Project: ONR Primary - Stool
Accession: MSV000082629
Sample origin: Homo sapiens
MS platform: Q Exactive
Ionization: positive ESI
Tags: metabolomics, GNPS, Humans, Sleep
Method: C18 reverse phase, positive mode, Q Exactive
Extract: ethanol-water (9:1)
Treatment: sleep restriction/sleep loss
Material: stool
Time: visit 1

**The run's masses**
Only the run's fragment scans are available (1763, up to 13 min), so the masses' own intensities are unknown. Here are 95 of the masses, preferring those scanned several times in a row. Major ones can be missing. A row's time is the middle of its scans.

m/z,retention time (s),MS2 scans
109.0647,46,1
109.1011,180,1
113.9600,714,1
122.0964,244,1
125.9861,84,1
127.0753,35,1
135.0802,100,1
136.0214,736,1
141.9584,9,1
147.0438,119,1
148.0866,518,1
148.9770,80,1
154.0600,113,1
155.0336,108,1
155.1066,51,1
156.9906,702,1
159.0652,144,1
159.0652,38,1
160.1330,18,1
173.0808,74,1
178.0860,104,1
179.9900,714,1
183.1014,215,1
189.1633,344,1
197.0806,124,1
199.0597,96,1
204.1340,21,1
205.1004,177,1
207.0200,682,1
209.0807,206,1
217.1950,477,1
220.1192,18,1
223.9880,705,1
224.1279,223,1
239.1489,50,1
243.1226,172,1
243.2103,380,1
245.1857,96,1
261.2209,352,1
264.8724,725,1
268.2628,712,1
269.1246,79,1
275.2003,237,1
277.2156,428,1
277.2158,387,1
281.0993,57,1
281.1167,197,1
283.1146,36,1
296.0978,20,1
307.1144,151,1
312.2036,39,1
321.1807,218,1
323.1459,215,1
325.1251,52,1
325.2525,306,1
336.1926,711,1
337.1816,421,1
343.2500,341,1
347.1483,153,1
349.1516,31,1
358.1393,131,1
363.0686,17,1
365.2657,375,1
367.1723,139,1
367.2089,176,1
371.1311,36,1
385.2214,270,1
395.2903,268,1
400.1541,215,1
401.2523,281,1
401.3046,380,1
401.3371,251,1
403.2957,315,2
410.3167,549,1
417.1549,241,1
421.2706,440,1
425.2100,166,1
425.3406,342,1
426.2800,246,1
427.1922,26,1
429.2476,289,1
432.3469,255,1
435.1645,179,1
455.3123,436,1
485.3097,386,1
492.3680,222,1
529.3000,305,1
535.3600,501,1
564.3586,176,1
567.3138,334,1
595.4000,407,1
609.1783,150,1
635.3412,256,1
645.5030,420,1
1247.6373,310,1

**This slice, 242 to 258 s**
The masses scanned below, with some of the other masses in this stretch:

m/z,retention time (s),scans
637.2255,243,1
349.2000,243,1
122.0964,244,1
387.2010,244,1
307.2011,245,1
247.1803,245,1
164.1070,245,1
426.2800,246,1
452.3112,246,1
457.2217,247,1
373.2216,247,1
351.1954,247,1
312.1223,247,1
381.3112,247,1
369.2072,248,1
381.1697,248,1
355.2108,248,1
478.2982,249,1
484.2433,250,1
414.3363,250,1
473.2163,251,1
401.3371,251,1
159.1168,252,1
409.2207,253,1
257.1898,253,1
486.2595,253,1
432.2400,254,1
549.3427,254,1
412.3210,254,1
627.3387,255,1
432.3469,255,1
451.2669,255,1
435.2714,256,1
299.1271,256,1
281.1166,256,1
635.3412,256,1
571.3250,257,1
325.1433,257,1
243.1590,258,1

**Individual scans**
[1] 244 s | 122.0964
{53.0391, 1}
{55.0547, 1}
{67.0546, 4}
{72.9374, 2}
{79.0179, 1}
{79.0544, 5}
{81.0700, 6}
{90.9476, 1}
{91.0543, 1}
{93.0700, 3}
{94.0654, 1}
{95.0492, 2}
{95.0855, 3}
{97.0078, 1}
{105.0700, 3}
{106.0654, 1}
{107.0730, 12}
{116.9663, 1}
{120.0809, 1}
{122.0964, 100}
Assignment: Composition C8H12N+; not identified further.
Peak assignments:
53.0391 C4H5+ (loss of C4H7N)
55.0547 C4H7+ (loss of C4H5N)
67.0546 C5H7+ (loss of C3H5N)
79.0544 C6H7+ (loss of C2H5N)
81.0700 C6H9+ (loss of C2H3N)
91.0543 C7H7+ (loss of CH5N)
93.0700 C7H9+ (loss of CH3N)
94.0654 C6H8N+ (loss of C2H4)
95.0855 C7H11+ (loss of HCN)
105.0700 C8H9+ (loss of NH3)
106.0654 C7H8N+ (loss of CH4)
107.0730 C7H9N+•
122.0964 C8H12N+ (precursor)

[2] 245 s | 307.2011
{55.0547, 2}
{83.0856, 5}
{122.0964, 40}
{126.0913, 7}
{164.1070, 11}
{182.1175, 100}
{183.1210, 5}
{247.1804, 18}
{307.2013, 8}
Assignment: Tentative composition C17H27N2O3+.
Peak assignments:
83.0856 C6H11+
122.0964 C8H12N+
126.0913 C7H12NO+
164.1070 C10H14NO+
182.1175 C10H16NO2+
247.1804 C15H23N2O+ (loss of C2H4O2)
307.2013 C17H27N2O3+ (precursor)

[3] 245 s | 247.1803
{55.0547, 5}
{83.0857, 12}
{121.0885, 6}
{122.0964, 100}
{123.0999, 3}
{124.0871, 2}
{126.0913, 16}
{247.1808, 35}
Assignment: Composition C15H23N2O+; not identified further.
Peak assignments:
55.0547 C4H7+
83.0857 C6H11+
122.0964 C8H12N+
126.0913 C7H12NO+
247.1808 C15H23N2O+ (precursor)

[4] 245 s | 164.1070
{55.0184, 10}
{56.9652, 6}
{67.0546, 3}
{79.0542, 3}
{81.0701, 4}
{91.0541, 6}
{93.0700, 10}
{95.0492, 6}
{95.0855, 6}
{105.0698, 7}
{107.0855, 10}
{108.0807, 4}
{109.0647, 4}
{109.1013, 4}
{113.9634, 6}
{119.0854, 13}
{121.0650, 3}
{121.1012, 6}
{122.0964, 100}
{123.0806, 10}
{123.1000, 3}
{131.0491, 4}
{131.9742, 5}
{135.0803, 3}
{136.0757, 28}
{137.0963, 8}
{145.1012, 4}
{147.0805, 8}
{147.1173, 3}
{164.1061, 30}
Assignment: Composition C10H14NO+; not identified further.
Peak assignments:
55.0184 C3H3O+
81.0701 C6H9+ (loss of C4H5NO)
91.0541 C7H7+ (loss of C3H7NO)
93.0700 C7H9+ (loss of C3H5NO)
95.0492 C6H7O+ (loss of C4H7N)
95.0855 C7H11+ (loss of C3H3NO)
105.0698 C8H9+ (loss of C2H5NO)
107.0855 C8H11+ (loss of C2H3NO)
108.0807 C7H10N+ (loss of C3H4O)
109.0647 C7H9O+ (loss of C3H5N)
119.0854 C9H11+ (loss of CH3NO)
121.1012 C9H13+ (loss of HNCO)
122.0964 C8H12N+ (loss of C2H2O)
123.0806 C8H11O+ (loss of C2H3N)
136.0757 C8H10NO+ (loss of C2H4)
137.0963 C9H13O+ (loss of HCN)
147.0805 C10H11O+ (loss of NH3)
164.1061 C10H14NO+ (precursor)

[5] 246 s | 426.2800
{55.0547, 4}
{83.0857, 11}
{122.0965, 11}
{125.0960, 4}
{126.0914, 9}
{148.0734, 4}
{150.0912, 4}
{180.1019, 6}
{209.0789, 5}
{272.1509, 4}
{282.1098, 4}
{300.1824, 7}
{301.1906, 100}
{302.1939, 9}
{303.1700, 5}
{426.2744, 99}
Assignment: Low-mass fragments fit 126.0914 C7H12NO+, 122.0965 C8H12N+, 83.0857 C6H11+.

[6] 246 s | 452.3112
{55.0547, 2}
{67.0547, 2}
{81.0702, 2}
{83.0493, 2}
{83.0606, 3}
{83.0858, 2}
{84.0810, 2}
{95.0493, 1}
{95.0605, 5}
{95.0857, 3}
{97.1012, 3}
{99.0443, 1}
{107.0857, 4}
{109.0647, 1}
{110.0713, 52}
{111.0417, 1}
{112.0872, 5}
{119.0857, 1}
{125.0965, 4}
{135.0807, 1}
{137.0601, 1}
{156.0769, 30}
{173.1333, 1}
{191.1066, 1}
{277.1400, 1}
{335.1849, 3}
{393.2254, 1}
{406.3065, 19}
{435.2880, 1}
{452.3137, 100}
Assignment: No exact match. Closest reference: C16:0 N-Acyl Histidine, CCCCCCCCCCCCCCCC(=O)NC(Cc1c[nH]cn1)C(=O)O ([M+H]+ 394.3064), shifted by +58.0055 (+C2H2O2). Likely C24H41N3O5, observed as [M+H]+. The scaffold is a hypothesis.
Peak assignments:
81.0702 C6H9+
83.0606 C4H7N2+
83.0858 C6H11+
95.0493 C6H7O+
95.0605 C5H7N2+
95.0857 C7H11+
97.1012 C7H13+
99.0443 C5H7O2+
107.0857 C8H11+
109.0647 C7H9O+
110.0713 C5H8N3+
119.0857 C9H11+
125.0965 C8H13O+
135.0807 C9H11O+
156.0769 C6H10N3O2+
191.1066 C12H15O2+
406.3065 C23H40N3O3+ (loss of CH2O2)
452.3137 C24H42N3O5+ (precursor)

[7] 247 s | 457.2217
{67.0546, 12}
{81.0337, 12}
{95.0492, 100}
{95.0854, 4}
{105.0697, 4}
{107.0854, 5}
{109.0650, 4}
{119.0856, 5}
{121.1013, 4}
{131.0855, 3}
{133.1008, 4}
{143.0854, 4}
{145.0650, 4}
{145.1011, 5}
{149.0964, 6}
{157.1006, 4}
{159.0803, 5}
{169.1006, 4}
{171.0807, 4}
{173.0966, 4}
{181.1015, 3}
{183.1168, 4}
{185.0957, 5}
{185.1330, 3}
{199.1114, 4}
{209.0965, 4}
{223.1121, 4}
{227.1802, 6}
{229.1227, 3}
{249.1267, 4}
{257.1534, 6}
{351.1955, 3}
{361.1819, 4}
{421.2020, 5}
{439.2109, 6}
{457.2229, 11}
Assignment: Composition C26H33O7+; not identified further.
Peak assignments:
67.0546 C5H7+
81.0337 C5H5O+
95.0492 C6H7O+
107.0854 C8H11+
119.0856 C9H11+
121.1013 C9H13+
145.0650 C10H9O+
145.1011 C11H13+
149.0964 C10H13O+
157.1006 C12H13+
159.0803 C11H11O+
171.0807 C12H11O+
173.0966 C12H13O+
183.1168 C14H15+
185.0957 C13H13O+
223.1121 C16H15O+
227.1802 C17H23+
257.1534 C17H21O2+
421.2020 C26H29O5+ (loss of 2 H2O)
439.2109 C26H31O6+ (loss of H2O)
457.2229 C26H33O7+ (precursor)

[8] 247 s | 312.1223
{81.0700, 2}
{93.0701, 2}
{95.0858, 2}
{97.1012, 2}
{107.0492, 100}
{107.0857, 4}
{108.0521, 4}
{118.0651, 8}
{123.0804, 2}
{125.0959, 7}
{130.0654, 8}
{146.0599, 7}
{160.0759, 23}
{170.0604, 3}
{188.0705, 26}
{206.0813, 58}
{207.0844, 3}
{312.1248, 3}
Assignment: Likely formula C18H17NO4 ([M+H]+, ion C18H18NO4+).
Peak assignments:
107.0492 C7H7O+
107.0857 C8H11+
118.0651 C8H8N+
125.0959 C8H13O+
130.0654 C9H8N+
146.0599 C9H8NO+
160.0759 C10H10NO+
188.0705 C11H10NO2+
206.0813 C11H12NO3+
312.1248 C18H18NO4+ (precursor)

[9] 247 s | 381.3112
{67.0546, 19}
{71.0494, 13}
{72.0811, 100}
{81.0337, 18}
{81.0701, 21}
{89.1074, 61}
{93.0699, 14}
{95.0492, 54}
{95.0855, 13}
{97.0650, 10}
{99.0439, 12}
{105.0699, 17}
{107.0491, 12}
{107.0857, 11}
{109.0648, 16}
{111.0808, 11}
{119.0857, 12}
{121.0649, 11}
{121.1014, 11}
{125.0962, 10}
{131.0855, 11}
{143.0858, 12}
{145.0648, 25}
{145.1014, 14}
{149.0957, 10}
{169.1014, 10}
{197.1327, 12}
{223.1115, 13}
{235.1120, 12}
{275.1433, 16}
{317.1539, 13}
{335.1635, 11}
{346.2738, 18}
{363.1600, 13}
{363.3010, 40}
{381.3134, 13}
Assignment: Tentative composition C22H41N2O3+.
Peak assignments:
67.0546 C5H7+
71.0494 C4H7O+
72.0811 C4H10N+
81.0337 C5H5O+
81.0701 C6H9+
89.1074 C4H13N2+
93.0699 C7H9+
95.0492 C6H7O+
95.0855 C7H11+
97.0650 C6H9O+
99.0439 C5H7O2+
105.0699 C8H9+
107.0491 C7H7O+
107.0857 C8H11+
109.0648 C7H9O+
111.0808 C7H11O+
119.0857 C9H11+
121.0649 C8H9O+
121.1014 C9H13+
125.0962 C8H13O+
131.0855 C10H11+
143.0858 C11H11+
145.0648 C10H9O+
145.1014 C11H13+
149.0957 C10H13O+
169.1014 C13H13+
197.1327 C15H17+
346.2738 C22H36NO2+ (loss of H2O + NH3)
363.3010 C22H39N2O2+ (loss of H2O)
381.3134 C22H41N2O3+ (precursor)

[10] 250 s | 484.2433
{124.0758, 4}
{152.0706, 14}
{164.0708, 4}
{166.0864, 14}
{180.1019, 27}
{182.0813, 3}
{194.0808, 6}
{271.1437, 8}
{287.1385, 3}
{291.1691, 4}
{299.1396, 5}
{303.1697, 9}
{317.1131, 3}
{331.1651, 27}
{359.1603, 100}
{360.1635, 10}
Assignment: Likely formula C26H33N3O6 ([M+H]+, ion C26H34N3O6+).
Peak assignments:
152.0706 C8H10NO2+
164.0708 C9H10NO2+
166.0864 C9H12NO2+
180.1019 C10H14NO2+
194.0808 C10H12NO3+
271.1437 C16H19N2O2+
299.1396 C17H19N2O3+
303.1697 C17H23N2O3+
331.1651 C18H23N2O4+
359.1603 C19H23N2O5+

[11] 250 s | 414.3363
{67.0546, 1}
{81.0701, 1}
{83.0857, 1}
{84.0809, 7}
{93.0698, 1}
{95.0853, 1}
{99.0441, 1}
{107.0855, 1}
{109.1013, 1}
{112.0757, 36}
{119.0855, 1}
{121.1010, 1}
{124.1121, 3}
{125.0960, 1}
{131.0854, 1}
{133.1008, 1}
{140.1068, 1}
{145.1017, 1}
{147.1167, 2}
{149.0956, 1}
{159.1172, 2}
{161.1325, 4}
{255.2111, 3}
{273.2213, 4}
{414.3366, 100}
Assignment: Composition C27H44NO2+; not identified further.
Peak assignments:
84.0809 C5H10N+
112.0757 C6H10NO+
124.1121 C8H14N+
147.1167 C11H15+
159.1172 C12H15+
161.1325 C12H17+
255.2111 C19H27+
273.2213 C19H29O+
414.3366 C27H44NO2+ (precursor)

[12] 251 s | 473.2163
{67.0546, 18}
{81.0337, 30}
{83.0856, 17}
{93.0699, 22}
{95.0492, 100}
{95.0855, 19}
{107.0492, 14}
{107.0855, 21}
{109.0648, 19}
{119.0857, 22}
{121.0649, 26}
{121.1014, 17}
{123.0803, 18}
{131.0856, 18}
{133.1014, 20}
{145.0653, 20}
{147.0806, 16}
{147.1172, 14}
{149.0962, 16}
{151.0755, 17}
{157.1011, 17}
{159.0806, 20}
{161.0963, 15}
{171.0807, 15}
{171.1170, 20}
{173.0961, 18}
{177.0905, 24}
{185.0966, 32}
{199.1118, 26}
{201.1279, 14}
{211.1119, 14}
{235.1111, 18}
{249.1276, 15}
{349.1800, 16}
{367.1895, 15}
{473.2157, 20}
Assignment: Likely formula C26H32O8 ([M+H]+, ion C26H33O8+).
Possible structures for C26H32O8 [M+H]+ (probability):
deoxylimonoic acid, CC1=C2CC(=O)OC(c3ccoc3)C2(C)CCC1C12COC(=O)CC1OC(C)(C)C2CC(=O)O, p=26%
C=C1C2CCC3(C)C(c4ccoc4)OC(=O)CC13OC1CC(=O)OC(C)(C)C(C(=O)OC)C12C, p=6%
CC1(C)OC2CC(=O)OCC23C1CC(=O)C1(C)C3CCC2(C)C(c3ccoc3)OC(=O)CC21O, p=4%
C=C1C2CCC3(C)C(c4ccoc4)OC(=O)CC13OC1CC(=O)C(C)(C)C(C(O)C(=O)O)C12C, p=4%
none of these, p=60%
Peak assignments:
67.0546 C5H7+
81.0337 C5H5O+
83.0856 C6H11+
93.0699 C7H9+
95.0492 C6H7O+
95.0855 C7H11+
107.0492 C7H7O+
107.0855 C8H11+
109.0648 C7H9O+
119.0857 C9H11+
121.0649 C8H9O+
121.1014 C9H13+
123.0803 C8H11O+
131.0856 C10H11+
133.1014 C10H13+
145.0653 C10H9O+
147.0806 C10H11O+
147.1172 C11H15+
149.0962 C10H13O+
151.0755 C9H11O2+
157.1011 C12H13+
159.0806 C11H11O+
161.0963 C11H13O+
171.0807 C12H11O+
171.1170 C13H15+
173.0961 C12H13O+
177.0905 C11H13O2+
185.0966 C13H13O+
199.1118 C14H15O+
201.1279 C14H17O+
211.1119 C15H15O+
235.1111 C17H15O+
249.1276 C18H17O+
349.1800 C23H25O3+
367.1895 C23H27O4+
473.2157 C26H33O8+ (precursor)

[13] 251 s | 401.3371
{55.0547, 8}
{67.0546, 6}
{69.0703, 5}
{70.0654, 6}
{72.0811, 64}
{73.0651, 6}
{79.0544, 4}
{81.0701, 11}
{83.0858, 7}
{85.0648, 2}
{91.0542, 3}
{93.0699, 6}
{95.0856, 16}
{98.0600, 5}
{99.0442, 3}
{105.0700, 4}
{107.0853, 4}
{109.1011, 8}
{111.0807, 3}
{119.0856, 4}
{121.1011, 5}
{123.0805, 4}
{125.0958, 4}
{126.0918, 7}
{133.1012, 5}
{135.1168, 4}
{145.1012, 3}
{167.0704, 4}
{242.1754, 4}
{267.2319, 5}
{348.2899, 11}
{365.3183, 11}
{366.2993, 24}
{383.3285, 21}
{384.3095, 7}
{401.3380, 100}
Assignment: Likely formula C22H44N2O4 ([M+H]+, ion C22H45N2O4+).
Peak assignments:
55.0547 C4H7+
67.0546 C5H7+
69.0703 C5H9+
70.0654 C4H8N+
72.0811 C4H10N+
73.0651 C4H9O+
79.0544 C6H7+
81.0701 C6H9+
83.0858 C6H11+
91.0542 C7H7+
93.0699 C7H9+
95.0856 C7H11+
98.0600 C5H8NO+
99.0442 C5H7O2+
105.0700 C8H9+
107.0853 C8H11+
109.1011 C8H13+
111.0807 C7H11O+
119.0856 C9H11+
121.1011 C9H13+
123.0805 C8H11O+
125.0958 C8H13O+
126.0918 C7H12NO+
133.1012 C10H13+
135.1168 C10H15+
145.1012 C11H13+
167.0704 C9H11O3+
242.1754 C13H24NO3+
267.2319 C17H31O2+
348.2899 C22H38NO2+ (loss of 2 H2O + NH3)
366.2993 C22H40NO3+ (loss of H2O + NH3)
384.3095 C22H42NO4+ (loss of NH3)
401.3380 C22H45N2O4+ (precursor)

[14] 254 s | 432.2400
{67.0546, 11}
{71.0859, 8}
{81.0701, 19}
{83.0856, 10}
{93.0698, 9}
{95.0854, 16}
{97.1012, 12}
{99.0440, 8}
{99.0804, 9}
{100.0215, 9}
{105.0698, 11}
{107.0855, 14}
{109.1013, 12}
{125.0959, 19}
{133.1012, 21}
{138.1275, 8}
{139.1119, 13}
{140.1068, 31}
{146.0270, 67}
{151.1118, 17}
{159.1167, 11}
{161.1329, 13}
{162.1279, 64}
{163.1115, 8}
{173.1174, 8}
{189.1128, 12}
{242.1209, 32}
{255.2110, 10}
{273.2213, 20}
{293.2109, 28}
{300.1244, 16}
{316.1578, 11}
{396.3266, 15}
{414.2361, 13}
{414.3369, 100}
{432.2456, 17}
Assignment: Likely formula C21H37NO6S ([M+H]+, ion C21H38NO6S+). A better scan would help confirm this.
Peak assignments:
67.0546 C5H7+
71.0859 C5H11+
81.0701 C6H9+
83.0856 C6H11+
93.0698 C7H9+
95.0854 C7H11+
97.1012 C7H13+
99.0440 C5H7O2+
99.0804 C6H11O+
100.0215 C4H6NS+
105.0698 C8H9+
107.0855 C8H11+
109.1013 C8H13+
125.0959 C8H13O+
133.1012 C10H13+
138.1275 C9H16N+
139.1119 C9H15O+
140.1068 C8H14NO+
146.0270 C5H8NO2S+
151.1118 C10H15O+
159.1167 C12H15+
161.1329 C12H17+
162.1279 C11H16N+
163.1115 C11H15O+
173.1174 C9H17O3+
189.1128 C9H17O4+
242.1209 C12H20NO2S+
255.2110 C19H27+
273.2213 C19H29O+
293.2109 C18H29O3+
316.1578 C15H26NO4S+
432.2456 C21H38NO6S+ (precursor)

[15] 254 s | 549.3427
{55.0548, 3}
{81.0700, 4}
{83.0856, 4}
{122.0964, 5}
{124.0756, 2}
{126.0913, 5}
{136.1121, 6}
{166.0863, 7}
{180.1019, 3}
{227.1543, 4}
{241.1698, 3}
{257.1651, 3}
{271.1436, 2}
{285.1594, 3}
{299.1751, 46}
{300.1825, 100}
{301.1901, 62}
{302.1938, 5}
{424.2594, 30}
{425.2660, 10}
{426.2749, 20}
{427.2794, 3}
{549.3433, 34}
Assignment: Likely formula C32H44N4O4 ([M+H]+, ion C32H45N4O4+). Class: Tetrapyrroles and derivatives.
Peak assignments:
122.0964 C8H12N+
126.0913 C7H12NO+
136.1121 C9H14N+
166.0863 C9H12NO2+
227.1543 C15H19N2+
299.1751 C18H23N2O2+
300.1825 C18H24N2O2+•
301.1901 C18H25N2O2+
424.2594 C25H34N3O3+
425.2660 C25H35N3O3+•
426.2749 C25H36N3O3+
549.3433 C32H45N4O4+ (precursor)

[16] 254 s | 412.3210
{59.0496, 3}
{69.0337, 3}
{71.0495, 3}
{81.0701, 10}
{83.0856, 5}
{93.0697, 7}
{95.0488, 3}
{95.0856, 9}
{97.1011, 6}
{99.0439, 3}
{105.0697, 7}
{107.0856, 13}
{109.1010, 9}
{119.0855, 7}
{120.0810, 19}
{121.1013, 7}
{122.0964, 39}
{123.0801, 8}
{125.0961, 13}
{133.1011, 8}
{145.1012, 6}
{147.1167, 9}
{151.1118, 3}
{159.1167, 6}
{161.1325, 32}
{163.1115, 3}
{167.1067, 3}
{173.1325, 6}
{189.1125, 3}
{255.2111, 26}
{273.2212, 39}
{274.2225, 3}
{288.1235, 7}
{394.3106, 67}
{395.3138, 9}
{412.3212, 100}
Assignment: Composition C27H42NO2+; not identified further.
Peak assignments:
59.0496 C3H7O+
69.0337 C4H5O+
71.0495 C4H7O+
81.0701 C6H9+
83.0856 C6H11+
93.0697 C7H9+
95.0488 C6H7O+
95.0856 C7H11+
97.1011 C7H13+
99.0439 C5H7O2+
105.0697 C8H9+
107.0856 C8H11+
109.1010 C8H13+
119.0855 C9H11+
120.0810 C8H10N+
121.1013 C9H13+
122.0964 C8H12N+
123.0801 C8H11O+
125.0961 C8H13O+
133.1011 C10H13+
145.1012 C11H13+
147.1167 C11H15+
151.1118 C10H15O+
159.1167 C12H15+
161.1325 C12H17+
163.1115 C11H15O+
167.1067 C10H15O2+
173.1325 C13H17+
255.2111 C19H27+
273.2212 C19H29O+
394.3106 C27H40NO+ (loss of H2O)
412.3212 C27H42NO2+ (precursor)

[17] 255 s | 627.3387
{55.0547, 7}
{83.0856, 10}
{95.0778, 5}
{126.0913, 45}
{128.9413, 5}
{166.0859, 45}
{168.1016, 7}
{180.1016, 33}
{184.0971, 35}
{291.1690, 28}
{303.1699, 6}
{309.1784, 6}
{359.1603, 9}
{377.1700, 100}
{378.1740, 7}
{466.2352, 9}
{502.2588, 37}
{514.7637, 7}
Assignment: Likely formula C33H46N4O8 ([M+H]+, ion C33H47N4O8+).
Peak assignments:
55.0547 C4H7+
83.0856 C6H11+
126.0913 C7H12NO+
166.0859 C9H12NO2+
168.1016 C9H14NO2+
180.1016 C10H14NO2+
184.0971 C9H14NO3+
303.1699 C17H23N2O3+
359.1603 C19H23N2O5+
377.1700 C19H25N2O6+
502.2588 C31H36NO5+

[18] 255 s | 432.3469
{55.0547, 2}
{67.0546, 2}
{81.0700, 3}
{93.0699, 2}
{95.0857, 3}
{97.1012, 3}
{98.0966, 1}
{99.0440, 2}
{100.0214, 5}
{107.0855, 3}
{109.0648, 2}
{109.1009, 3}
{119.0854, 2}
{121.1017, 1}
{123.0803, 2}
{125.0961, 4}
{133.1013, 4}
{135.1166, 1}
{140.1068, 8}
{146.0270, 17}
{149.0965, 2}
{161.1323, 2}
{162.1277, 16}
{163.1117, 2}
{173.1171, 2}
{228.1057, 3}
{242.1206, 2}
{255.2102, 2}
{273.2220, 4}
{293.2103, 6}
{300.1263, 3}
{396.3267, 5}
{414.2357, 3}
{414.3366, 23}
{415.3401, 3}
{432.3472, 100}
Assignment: Likely formula C27H45NO3 ([M+H]+, ion C27H46NO3+). Class: Steroids and steroid derivatives.
Peak assignments:
55.0547 C4H7+
67.0546 C5H7+
81.0700 C6H9+
93.0699 C7H9+
95.0857 C7H11+
97.1012 C7H13+
98.0966 C6H12N+
99.0440 C5H7O2+
107.0855 C8H11+
109.0648 C7H9O+
109.1009 C8H13+
119.0854 C9H11+
121.1017 C9H13+
123.0803 C8H11O+
125.0961 C8H13O+
133.1013 C10H13+
135.1166 C10H15+
140.1068 C8H14NO+
149.0965 C10H13O+
161.1323 C12H17+
162.1277 C11H16N+
163.1117 C11H15O+
173.1171 C9H17O3+
255.2102 C19H27+
273.2220 C19H29O+
293.2103 C18H29O3+
396.3267 C27H42NO+ (loss of 2 H2O)
414.3366 C27H44NO2+ (loss of H2O)
432.3472 C27H46NO3+ (precursor)

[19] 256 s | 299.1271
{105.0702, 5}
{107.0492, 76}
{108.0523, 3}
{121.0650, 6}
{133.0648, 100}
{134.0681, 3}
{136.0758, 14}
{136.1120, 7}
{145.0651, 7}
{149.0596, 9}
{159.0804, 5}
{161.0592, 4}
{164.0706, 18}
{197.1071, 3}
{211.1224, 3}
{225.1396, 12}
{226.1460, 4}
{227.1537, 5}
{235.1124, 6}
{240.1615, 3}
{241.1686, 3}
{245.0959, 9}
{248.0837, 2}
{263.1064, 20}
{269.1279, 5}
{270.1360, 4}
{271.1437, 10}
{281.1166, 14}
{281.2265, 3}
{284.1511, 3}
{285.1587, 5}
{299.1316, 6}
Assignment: Formula C18H18O4, ion [M+H]+. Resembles Enterolactone (C(c1cccc(O)c1)C1C(=O)OCC1Cc1cccc(O)c1) but not peak for peak; possibly an isomer.
Peak assignments:
105.0702 C8H9+
107.0492 C7H7O+
121.0650 C8H9O+
133.0648 C9H9O+
145.0651 C10H9O+
149.0596 C9H9O2+
159.0804 C11H11O+
161.0592 C10H9O2+
235.1124 C17H15O+ (loss of CH2O2 + H2O)
245.0959 C18H13O+ (loss of 3 H2O)
263.1064 C18H15O2+ (loss of 2 H2O)
281.1166 C18H17O3+ (loss of H2O)

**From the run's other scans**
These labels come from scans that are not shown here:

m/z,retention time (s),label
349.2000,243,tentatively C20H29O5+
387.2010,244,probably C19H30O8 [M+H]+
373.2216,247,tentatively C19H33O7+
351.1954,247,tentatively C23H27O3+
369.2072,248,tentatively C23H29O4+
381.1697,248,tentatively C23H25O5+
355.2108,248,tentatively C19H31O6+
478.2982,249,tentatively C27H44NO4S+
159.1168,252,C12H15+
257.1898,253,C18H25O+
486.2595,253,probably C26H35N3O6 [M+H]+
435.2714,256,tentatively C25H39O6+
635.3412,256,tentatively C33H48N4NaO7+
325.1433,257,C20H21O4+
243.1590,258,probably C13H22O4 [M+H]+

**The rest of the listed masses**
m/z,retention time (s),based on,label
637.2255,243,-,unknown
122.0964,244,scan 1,C8H12N+
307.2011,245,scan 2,tentatively C17H27N2O3+
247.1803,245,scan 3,C15H23N2O+
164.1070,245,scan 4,C10H14NO+
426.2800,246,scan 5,unknown
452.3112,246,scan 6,probably C24H41N3O5 [M+H]+
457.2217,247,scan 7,C26H33O7+
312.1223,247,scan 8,probably C18H17NO4 [M+H]+
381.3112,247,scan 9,tentatively C22H41N2O3+
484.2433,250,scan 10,probably C26H33N3O6 [M+H]+
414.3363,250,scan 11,C27H44NO2+
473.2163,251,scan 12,probably C26H32O8 [M+H]+
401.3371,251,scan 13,probably C22H44N2O4 [M+H]+
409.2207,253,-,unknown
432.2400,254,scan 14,probably C21H37NO6S [M+H]+
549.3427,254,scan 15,probably C32H44N4O4 [M+H]+
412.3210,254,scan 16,C27H42NO2+
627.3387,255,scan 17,probably C33H46N4O8 [M+H]+
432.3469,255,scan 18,probably C27H45NO3 [M+H]+
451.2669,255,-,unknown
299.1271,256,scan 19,"tentatively Enterolactone or an isomer, C18H18O4 [M+H]+"
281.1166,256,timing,probably [M+H-H2O]+ of the molecule that gives 299.1271 (tentatively Enterolactone or an isomer)
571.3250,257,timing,probably [M+Na]+ of the molecule that gives 549.3427 (C32H44N4O4)

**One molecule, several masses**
- At 254 s, 2 masses probably come from one molecule, C32H44N4O4: 549.3427 [M+H]+ and 571.3250 [M+Na]+.
- At 256 s, 2 masses probably come from one molecule, tentatively Enterolactone or an isomer (C18H18O4): 299.1271 [M+H]+ and 281.1166 [M+H-H2O]+.